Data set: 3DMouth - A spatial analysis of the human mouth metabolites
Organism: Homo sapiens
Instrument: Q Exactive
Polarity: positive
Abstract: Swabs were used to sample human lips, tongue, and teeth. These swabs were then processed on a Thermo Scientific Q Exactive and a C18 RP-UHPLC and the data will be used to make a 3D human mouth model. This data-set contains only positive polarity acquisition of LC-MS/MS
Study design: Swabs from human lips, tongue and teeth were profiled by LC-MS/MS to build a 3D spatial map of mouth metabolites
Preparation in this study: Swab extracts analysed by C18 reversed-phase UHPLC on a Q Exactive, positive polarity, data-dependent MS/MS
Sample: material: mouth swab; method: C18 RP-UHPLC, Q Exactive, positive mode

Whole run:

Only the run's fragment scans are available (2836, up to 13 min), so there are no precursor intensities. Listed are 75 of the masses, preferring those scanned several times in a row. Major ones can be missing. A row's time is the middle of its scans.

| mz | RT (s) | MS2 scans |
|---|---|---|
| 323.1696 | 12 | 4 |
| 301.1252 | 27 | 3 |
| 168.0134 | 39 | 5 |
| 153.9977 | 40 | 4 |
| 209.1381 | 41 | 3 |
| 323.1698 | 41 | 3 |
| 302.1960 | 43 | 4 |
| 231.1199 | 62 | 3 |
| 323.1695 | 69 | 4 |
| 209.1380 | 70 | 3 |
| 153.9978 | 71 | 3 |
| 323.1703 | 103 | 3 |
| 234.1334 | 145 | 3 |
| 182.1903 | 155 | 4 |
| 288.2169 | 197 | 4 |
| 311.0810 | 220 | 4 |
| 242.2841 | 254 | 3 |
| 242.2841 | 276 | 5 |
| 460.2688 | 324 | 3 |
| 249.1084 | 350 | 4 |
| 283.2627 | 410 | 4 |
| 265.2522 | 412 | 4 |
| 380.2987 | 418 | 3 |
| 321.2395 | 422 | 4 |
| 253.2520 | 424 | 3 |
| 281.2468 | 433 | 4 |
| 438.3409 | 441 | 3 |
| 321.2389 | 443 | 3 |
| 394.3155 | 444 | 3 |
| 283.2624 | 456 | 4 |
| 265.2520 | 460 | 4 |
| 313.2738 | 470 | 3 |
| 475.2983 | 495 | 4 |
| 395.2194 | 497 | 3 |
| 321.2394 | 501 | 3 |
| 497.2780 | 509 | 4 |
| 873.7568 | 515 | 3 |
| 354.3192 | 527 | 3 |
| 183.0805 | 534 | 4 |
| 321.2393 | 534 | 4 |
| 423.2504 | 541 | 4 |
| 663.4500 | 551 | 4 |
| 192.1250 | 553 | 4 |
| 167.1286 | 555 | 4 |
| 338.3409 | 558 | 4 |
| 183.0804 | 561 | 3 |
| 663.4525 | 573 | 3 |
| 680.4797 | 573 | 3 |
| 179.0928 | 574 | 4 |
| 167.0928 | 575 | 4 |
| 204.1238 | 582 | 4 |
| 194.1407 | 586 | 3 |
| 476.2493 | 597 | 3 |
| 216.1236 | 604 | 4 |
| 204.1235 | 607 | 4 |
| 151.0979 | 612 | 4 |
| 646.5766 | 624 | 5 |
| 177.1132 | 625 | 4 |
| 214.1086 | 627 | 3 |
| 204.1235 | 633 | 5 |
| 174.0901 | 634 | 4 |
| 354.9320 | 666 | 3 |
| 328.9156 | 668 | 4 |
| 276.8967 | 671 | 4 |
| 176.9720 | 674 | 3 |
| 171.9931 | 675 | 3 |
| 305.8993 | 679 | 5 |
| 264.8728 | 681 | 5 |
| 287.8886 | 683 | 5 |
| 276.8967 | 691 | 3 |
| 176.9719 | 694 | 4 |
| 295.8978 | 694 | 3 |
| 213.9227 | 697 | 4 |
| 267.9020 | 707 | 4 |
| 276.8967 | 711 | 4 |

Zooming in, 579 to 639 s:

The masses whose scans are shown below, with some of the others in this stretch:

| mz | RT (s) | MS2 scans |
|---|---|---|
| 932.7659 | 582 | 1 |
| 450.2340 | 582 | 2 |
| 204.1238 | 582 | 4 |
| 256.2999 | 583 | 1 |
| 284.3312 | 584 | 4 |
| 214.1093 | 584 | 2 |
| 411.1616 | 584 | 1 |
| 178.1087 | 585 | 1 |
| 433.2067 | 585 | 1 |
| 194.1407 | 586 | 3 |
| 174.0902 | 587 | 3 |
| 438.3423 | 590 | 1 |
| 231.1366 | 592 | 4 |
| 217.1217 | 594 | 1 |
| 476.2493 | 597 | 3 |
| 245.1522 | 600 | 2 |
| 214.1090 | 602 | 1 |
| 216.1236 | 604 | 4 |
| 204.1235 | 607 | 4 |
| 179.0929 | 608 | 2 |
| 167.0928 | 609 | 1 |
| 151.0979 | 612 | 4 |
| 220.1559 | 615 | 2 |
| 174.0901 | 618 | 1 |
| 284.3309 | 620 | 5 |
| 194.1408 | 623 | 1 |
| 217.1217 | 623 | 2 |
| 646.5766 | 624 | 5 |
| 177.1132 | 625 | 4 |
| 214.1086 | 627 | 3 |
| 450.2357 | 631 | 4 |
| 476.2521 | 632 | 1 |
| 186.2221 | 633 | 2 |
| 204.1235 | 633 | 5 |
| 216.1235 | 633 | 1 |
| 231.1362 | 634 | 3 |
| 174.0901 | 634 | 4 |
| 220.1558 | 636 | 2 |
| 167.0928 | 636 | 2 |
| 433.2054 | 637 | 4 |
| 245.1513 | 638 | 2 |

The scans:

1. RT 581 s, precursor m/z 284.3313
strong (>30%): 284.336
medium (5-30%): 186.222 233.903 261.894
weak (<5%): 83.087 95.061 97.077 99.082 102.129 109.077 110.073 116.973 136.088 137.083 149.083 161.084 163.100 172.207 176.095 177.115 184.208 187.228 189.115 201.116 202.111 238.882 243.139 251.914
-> Ion formula probably C19H42N+. This scan alone may not settle the call.

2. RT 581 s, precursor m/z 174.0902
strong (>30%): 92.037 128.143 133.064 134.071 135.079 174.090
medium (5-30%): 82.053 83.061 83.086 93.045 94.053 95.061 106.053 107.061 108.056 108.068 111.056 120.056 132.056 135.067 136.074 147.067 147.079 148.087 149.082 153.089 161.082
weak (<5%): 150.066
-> Small ions: 83.086 C6H11+.

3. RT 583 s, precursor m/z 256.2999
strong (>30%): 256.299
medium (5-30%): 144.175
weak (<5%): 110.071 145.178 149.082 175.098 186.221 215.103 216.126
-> Composition C17H38N+; not identified further. Class: Organonitrogen compounds. This scan alone may not settle the call.
Peak assignments:
- 256.299 C17H38N+ (precursor)
- 186.221 C12H28N+
- 144.175 C9H22N+

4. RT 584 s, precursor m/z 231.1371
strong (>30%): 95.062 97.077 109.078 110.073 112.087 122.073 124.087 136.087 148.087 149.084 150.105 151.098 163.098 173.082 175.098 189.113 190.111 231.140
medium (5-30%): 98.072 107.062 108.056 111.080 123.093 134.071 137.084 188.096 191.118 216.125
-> Tentative formulas, best first: C11H15N6+, score 0.14. Small ions: 123.093 C7H11N2+, 109.078 C6H9N2+, 97.077 C5H9N2+, 95.062 C5H7N2+.

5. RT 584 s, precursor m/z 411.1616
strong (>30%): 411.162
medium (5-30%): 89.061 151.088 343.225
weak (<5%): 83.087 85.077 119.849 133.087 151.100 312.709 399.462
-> Ion formula probably C18H28NaO9+. This ion alone may not settle the call.

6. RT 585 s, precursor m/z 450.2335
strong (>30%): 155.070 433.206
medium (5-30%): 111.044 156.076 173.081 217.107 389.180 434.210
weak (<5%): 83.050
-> Likely 1,4,7,14,17,20-hexaoxacyclohexacosane-8,13,21,26-tetrone, O=C1CCCCC(=O)OCCOCCOC(=O)CCCCC(=O)OCCOCCO1 (C20H32O10, [M+NH4]+). Class: Carboxylic acids and derivatives.
Peak assignments:
- 433.206 C20H33O10+
- 389.180 C18H29O9+
- 217.107 C10H17O5+
- 173.081 C8H13O4+
- 155.070 C8H11O3+
- 111.044 C6H7O2+
- 83.050 C5H7O+
Ranked candidates for C20H32O10 [M+NH4]+:
- 1,4,7,14,17,20-hexaoxacyclohexacosane-8,13,21,26-tetrone, O=C1CCCCC(=O)OCCOCCOC(=O)CCCCC(=O)OCCOCCO1: 0.74
- other: 0.26

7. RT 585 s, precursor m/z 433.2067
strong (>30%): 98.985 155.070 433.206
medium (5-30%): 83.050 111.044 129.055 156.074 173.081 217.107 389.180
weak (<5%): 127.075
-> [M+H]+ of C20H32O10; best candidate, uncertain: 1,4,7,14,17,20-hexaoxacyclohexacosane-8,13,21,26-tetrone, O=C1CCCCC(=O)OCCOCCOC(=O)CCCCC(=O)OCCOCCO1. Class: Carboxylic acids and derivatives.
Peak assignments:
- 433.206 C20H33O10+ (precursor)
- 389.180 C18H29O9+
- 217.107 C10H17O5+
- 173.081 C8H13O4+
- 155.070 C8H11O3+
- 129.055 C6H9O3+
- 127.075 C7H11O2+
- 111.044 C6H7O2+
- 83.050 C5H7O+
Ranked candidates for C20H32O10 [M+H]+:
- 1,4,7,14,17,20-hexaoxacyclohexacosane-8,13,21,26-tetrone, O=C1CCCCC(=O)OCCOCCOC(=O)CCCCC(=O)OCCOCCO1: 0.65
- other: 0.35

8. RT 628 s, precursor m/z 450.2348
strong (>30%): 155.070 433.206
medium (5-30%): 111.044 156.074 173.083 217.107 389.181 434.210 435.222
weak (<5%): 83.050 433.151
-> Likely 1,4,7,14,17,20-hexaoxacyclohexacosane-8,13,21,26-tetrone, O=C1CCCCC(=O)OCCOCCOC(=O)CCCCC(=O)OCCOCCO1 (C20H32O10, [M+NH4]+). Class: Carboxylic acids and derivatives.
Peak assignments:
- 433.206 C20H33O10+
- 389.181 C18H29O9+
- 217.107 C10H17O5+
- 173.083 C8H13O4+
- 155.070 C8H11O3+
- 111.044 C6H7O2+
- 83.050 C5H7O+
Ranked candidates for C20H32O10 [M+NH4]+:
- 1,4,7,14,17,20-hexaoxacyclohexacosane-8,13,21,26-tetrone, O=C1CCCCC(=O)OCCOCCOC(=O)CCCCC(=O)OCCOCCO1: 0.73
- other: 0.27

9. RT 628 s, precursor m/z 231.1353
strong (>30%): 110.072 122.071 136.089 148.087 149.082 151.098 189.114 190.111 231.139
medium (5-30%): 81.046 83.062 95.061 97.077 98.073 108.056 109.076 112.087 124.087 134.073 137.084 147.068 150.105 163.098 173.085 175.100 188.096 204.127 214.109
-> Ion formula probably C11H15N6+.
Peak assignments:
- 214.109 C11H12N5+
- 204.127 C10H14N5+
- 190.111 C9H12N5+
- 189.114 C10H13N4+
- 188.096 C9H10N5+
- 175.100 C9H11N4+
- 173.085 C9H9N4+
- 163.098 C8H11N4+
- 151.098 C7H11N4+
- 150.105 C8H12N3+
- 149.082 C7H9N4+
- 148.087 C8H10N3+
- 147.068 C7H7N4+
- 137.084 C6H9N4+
- 136.089 C7H10N3+
- 134.073 C7H8N3+
- 124.087 C6H10N3+
- 122.071 C6H8N3+
- 112.087 C5H10N3+
- 110.072 C5H8N3+
- 109.076 C6H9N2+
- 108.056 C5H6N3+
- 98.073 C4H8N3+
- 97.077 C5H9N2+
- 95.061 C5H7N2+
- 83.062 C4H7N2+
- 81.046 C4H5N2+

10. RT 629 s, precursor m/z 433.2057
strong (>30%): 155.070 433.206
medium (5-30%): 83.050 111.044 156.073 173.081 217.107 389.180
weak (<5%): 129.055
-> [M+H]+ of C20H32O10; best candidate, uncertain: 1,4,7,14,17,20-hexaoxacyclohexacosane-8,13,21,26-tetrone, O=C1CCCCC(=O)OCCOCCOC(=O)CCCCC(=O)OCCOCCO1.
Peak assignments:
- 433.206 C20H33O10+ (precursor)
- 389.180 C18H29O9+
- 217.107 C10H17O5+
- 173.081 C8H13O4+
- 155.070 C8H11O3+
- 129.055 C6H9O3+
- 111.044 C6H7O2+
- 83.050 C5H7O+
Ranked candidates for C20H32O10 [M+H]+:
- 1,4,7,14,17,20-hexaoxacyclohexacosane-8,13,21,26-tetrone, O=C1CCCCC(=O)OCCOCCOC(=O)CCCCC(=O)OCCOCCO1: 0.67
- other: 0.33

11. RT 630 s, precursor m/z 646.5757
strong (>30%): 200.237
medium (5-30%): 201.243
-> Ion formula probably C41H76NO4+. This scan alone may not settle the call.
Peak assignments:
- 200.237 C13H30N+

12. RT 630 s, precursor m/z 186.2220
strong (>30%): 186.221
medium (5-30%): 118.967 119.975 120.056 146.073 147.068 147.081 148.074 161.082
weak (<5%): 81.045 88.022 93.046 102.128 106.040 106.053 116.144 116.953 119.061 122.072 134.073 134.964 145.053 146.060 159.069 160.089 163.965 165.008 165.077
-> Ion formula probably C12H28N+. May be an in-source fragment.

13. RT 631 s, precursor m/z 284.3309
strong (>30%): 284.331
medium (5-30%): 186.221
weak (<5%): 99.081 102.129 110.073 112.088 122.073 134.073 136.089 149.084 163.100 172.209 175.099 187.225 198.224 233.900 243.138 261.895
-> Ion formula probably C19H42N+. This scan alone may not settle the call.
Peak assignments:
- 284.331 C19H42N+ (precursor)
- 198.224 C13H28N+
- 186.221 C12H28N+
- 172.209 C11H26N+
- 102.129 C6H16N+

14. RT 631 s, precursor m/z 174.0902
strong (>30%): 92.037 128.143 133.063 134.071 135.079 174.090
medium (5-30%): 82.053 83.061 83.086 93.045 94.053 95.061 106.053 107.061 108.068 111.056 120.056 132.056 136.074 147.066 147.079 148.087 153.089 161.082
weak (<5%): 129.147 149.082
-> Small ions: 83.086 C6H11+.

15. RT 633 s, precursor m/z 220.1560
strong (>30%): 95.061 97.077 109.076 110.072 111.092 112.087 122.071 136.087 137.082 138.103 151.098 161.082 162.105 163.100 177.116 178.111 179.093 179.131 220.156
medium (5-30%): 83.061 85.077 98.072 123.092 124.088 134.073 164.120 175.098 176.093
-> Ion formula probably C11H18N5+.
Peak assignments:
- 220.156 C11H18N5+ (precursor)
- 179.131 C9H15N4+
- 178.111 C8H12N5+
- 177.116 C9H13N4+
- 176.093 C8H10N5+
- 175.098 C9H11N4+
- 164.120 C9H14N3+
- 163.100 C8H11N4+
- 162.105 C9H12N3+
- 161.082 C8H9N4+
- 151.098 C7H11N4+
- 138.103 C7H12N3+
- 137.082 C6H9N4+
- 136.087 C7H10N3+
- 134.073 C7H8N3+
- 124.088 C6H10N3+
- 123.092 C7H11N2+
- 122.071 C6H8N3+
- 112.087 C5H10N3+
- 111.092 C6H11N2+
- 110.072 C5H8N3+
- 109.076 C6H9N2+
- 98.072 C4H8N3+
- 97.077 C5H9N2+
- 95.061 C5H7N2+
- 85.077 C4H9N2+
- 83.061 C4H7N2+

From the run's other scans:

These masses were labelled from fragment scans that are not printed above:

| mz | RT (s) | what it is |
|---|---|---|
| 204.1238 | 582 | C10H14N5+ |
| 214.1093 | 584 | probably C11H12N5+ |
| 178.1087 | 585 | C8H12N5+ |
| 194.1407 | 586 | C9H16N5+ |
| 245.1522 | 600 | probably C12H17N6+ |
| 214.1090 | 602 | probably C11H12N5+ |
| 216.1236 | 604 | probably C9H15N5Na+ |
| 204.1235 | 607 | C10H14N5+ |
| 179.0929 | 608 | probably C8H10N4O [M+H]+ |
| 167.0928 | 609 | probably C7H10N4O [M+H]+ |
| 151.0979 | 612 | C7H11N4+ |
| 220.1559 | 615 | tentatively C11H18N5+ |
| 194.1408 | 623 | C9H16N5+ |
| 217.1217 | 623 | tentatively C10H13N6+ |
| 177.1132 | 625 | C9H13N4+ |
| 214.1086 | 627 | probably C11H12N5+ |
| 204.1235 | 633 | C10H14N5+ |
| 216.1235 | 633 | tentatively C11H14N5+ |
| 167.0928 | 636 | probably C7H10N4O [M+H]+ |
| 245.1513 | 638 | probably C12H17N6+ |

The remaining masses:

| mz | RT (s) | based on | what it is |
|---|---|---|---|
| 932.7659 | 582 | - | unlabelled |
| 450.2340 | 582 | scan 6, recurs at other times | likely 1,4,7,14,17,20-hexaoxacyclohexacosane-8,13,21,26-tetrone, C20H32O10 [M+NH4]+, usually a lab contaminant (perhaps background, or a peak's tail) |
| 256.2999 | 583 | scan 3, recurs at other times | probably C17H38N+ (perhaps background, or a peak's tail) |
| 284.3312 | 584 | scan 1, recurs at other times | tentatively C19H42N+ (perhaps background, or a peak's tail) |
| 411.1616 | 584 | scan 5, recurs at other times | tentatively C18H28NaO9+ (perhaps background, or a peak's tail) |
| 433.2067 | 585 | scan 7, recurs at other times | tentatively 1,4,7,14,17,20-hexaoxacyclohexacosane-8,13,21,26-tetrone, C20H32O10 [M+H]+, usually a lab contaminant (perhaps background, or a peak's tail) |
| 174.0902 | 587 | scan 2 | unlabelled |
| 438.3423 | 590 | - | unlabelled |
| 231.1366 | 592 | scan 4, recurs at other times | unlabelled (perhaps background, or a peak's tail) |
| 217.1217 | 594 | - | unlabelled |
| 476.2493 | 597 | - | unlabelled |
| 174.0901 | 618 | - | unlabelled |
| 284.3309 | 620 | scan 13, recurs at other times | tentatively C19H42N+ (perhaps background, or a peak's tail) |
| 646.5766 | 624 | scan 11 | tentatively C41H76NO4+ |
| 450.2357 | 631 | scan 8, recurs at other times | likely 1,4,7,14,17,20-hexaoxacyclohexacosane-8,13,21,26-tetrone, C20H32O10 [M+NH4]+, usually a lab contaminant (perhaps background, or a peak's tail) |
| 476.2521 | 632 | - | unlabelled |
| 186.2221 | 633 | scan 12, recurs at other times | tentatively C12H28N+ (perhaps background, or a peak's tail) |
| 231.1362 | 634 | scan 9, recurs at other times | tentatively C11H15N6+ (perhaps background, or a peak's tail) |
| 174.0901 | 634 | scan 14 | unlabelled |
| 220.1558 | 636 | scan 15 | tentatively C11H18N5+ |
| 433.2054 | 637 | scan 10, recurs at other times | tentatively 1,4,7,14,17,20-hexaoxacyclohexacosane-8,13,21,26-tetrone, C20H32O10 [M+H]+, usually a lab contaminant (perhaps background, or a peak's tail) |